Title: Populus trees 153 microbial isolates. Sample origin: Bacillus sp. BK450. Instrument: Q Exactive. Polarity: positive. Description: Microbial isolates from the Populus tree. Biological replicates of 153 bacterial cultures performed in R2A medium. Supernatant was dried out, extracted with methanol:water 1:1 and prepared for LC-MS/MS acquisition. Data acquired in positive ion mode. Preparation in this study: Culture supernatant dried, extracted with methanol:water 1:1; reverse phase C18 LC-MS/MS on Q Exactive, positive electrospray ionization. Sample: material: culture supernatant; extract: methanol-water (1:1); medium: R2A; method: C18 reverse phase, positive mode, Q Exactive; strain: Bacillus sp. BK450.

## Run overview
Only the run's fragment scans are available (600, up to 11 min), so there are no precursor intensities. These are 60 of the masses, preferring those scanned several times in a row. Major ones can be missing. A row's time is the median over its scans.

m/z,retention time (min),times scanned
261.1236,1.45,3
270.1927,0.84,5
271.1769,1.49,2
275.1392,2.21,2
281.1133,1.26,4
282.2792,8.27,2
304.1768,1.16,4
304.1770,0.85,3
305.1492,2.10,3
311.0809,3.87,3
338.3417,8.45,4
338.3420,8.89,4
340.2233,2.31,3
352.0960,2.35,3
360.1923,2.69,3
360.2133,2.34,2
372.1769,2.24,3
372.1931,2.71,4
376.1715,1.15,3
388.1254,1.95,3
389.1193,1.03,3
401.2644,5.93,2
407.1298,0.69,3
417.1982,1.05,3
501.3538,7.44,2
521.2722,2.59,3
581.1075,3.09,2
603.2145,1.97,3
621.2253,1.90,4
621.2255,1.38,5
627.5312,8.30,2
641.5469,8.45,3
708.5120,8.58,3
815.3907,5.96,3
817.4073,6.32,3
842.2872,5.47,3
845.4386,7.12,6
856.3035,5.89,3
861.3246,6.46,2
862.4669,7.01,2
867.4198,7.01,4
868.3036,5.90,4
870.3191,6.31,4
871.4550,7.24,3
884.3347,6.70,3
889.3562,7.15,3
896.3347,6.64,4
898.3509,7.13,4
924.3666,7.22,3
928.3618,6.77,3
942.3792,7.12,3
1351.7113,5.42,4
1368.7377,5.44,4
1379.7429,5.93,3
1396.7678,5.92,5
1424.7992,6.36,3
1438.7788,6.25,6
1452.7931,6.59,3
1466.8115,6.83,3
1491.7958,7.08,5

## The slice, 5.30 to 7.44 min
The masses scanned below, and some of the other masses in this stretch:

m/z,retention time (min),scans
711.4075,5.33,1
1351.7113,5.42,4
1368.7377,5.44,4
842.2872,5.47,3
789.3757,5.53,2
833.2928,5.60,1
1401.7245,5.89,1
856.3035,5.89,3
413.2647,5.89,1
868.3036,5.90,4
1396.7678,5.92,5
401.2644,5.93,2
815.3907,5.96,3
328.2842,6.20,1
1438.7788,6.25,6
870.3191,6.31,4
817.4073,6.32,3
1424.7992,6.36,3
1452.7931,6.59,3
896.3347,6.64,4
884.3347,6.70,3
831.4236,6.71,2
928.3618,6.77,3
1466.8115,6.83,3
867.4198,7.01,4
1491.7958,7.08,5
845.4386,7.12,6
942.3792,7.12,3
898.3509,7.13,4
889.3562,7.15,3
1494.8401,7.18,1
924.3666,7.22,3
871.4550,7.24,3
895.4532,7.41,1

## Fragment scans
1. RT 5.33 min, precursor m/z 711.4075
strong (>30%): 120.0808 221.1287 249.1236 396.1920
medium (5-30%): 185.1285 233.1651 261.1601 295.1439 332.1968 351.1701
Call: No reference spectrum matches. Formula: undetermined. By mass alone: 120.0808 C8H10N+. Possible markers: 120.0808 (phenylalanine immonium).

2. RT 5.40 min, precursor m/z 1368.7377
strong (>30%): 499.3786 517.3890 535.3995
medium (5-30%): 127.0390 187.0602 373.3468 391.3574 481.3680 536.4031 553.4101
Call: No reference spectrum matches. Formula: undetermined. By mass alone: 127.0390 C6H7O3+.

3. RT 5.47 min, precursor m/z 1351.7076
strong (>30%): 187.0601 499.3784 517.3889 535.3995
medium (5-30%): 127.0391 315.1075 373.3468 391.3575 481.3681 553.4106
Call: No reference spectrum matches. Formula: undetermined. By mass alone: 127.0391 C6H7O3+.

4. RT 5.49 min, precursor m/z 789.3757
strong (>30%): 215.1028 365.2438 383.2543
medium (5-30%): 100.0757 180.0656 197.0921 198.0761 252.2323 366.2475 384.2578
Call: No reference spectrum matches. Formula: undetermined. By mass alone: 100.0757 C5H10NO+.

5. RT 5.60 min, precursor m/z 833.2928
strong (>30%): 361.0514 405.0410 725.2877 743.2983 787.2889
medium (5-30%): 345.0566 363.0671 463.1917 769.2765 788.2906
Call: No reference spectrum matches. Formula: undetermined. Mass differences fit CH2O2 to 787.2889, CH2O2 + H2O to 769.2765.

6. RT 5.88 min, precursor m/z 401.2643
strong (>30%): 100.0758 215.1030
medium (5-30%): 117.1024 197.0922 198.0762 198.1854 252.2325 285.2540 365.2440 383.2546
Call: Ion C20H37N2O6+, likely [M+H]+ of C20H36N2O6; structure open.
Peak formulas, by exact mass: 383.2546 = C20H35N2O5+; 365.2440 = C20H33N2O4+; 285.2540 = C16H33N2O2+; 252.2325 = C16H30NO+; 215.1030 = C9H15N2O4+; 198.1854 = C12H24NO+; 198.0762 = C9H12NO4+; 197.0922 = C9H13N2O3+; 117.1024 = C5H13N2O+; 100.0758 = C5H10NO+

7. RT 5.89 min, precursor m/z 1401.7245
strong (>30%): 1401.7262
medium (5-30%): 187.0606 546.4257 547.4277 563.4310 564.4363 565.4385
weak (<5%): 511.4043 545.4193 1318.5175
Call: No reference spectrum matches. Formula: undetermined.

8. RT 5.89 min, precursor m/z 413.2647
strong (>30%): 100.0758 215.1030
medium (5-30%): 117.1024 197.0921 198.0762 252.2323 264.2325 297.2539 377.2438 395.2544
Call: Ion C21H37N2O6+, likely [M+H]+ of C21H36N2O6; structure open.
Peak formulas, by exact mass: 395.2544 = C21H35N2O5+; 377.2438 = C21H33N2O4+; 297.2539 = C17H33N2O2+; 264.2325 = C17H30NO+; 252.2323 = C16H30NO+; 215.1030 = C9H15N2O4+; 198.0762 = C9H12NO4+; 197.0921 = C9H13N2O3+; 117.1024 = C5H13N2O+; 100.0758 = C5H10NO+

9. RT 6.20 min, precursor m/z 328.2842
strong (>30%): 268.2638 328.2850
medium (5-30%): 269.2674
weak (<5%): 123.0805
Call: Ion formula C19H38NO3+; adduct and structure open.
Peak formulas, by exact mass: 328.2850 = C19H38NO3+ precursor; 268.2638 = C17H34NO+

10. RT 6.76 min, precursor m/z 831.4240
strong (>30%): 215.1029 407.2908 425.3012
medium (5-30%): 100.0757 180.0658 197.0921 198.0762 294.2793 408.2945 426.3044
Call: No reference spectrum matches. Formula: undetermined. By mass alone: 100.0757 C5H10NO+.

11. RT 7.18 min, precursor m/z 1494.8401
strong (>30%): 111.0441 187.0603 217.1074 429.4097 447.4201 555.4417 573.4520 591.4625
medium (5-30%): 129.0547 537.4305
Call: Best ion formula, uncertain: C73H116N13O20+. Another ion of the same compound would help confirm this.
Peak formulas, by exact mass: 447.4201 = C30H55O2+; 429.4097 = C30H53O+; 217.1074 = C10H17O5+; 187.0603 = C8H11O5+; 129.0547 = C6H9O3+; 111.0441 = C6H7O2+

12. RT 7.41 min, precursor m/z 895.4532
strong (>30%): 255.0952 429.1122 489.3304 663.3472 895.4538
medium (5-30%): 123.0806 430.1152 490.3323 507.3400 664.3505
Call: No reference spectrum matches. Formula: undetermined. By mass alone: 123.0806 C8H11O+.

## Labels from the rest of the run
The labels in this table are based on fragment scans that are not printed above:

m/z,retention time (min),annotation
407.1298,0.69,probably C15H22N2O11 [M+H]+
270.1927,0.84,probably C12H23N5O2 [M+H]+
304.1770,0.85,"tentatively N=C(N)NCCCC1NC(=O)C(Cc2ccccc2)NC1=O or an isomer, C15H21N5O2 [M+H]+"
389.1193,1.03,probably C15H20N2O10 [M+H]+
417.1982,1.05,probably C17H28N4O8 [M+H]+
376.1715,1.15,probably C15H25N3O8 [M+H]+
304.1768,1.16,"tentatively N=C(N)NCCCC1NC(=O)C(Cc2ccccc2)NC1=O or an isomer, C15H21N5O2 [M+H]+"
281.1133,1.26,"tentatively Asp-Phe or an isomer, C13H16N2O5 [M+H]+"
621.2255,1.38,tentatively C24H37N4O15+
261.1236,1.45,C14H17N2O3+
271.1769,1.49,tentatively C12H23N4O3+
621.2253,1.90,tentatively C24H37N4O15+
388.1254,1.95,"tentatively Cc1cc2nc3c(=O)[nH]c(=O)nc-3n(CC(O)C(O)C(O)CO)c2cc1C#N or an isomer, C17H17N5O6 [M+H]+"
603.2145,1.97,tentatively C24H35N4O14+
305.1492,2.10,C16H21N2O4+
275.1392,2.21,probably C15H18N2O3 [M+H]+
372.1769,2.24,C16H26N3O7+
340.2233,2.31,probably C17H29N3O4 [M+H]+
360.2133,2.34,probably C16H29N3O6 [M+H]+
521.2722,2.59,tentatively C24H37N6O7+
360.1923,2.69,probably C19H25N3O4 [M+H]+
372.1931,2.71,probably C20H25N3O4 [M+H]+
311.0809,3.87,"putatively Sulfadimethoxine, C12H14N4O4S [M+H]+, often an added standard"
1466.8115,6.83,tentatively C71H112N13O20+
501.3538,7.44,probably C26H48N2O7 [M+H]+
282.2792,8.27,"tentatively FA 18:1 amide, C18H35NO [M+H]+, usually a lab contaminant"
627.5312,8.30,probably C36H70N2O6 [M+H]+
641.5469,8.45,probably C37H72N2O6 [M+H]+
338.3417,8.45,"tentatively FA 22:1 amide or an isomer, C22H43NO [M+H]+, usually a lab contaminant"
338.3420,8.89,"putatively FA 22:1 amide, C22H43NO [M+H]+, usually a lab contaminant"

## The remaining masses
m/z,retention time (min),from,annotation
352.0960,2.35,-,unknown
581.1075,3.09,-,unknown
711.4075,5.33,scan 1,unknown
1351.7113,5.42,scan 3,unknown
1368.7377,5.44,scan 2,unknown
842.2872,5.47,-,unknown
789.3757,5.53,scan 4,unknown
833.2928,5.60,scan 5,unknown
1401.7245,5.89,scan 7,unknown
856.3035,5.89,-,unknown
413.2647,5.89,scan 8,probably C21H36N2O6 [M+H]+
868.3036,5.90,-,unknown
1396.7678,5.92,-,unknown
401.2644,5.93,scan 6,probably C20H36N2O6 [M+H]+
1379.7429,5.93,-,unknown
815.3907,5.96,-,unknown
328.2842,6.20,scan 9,C19H38NO3+
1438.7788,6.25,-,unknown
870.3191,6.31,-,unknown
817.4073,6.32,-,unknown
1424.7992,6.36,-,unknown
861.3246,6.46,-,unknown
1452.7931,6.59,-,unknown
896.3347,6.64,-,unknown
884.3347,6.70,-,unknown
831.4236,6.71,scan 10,unknown
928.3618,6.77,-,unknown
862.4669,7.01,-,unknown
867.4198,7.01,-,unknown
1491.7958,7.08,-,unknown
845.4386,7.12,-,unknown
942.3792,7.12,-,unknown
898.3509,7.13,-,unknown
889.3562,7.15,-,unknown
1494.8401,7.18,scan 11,tentatively C73H116N13O20+
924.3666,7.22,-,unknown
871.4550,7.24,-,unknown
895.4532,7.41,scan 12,unknown
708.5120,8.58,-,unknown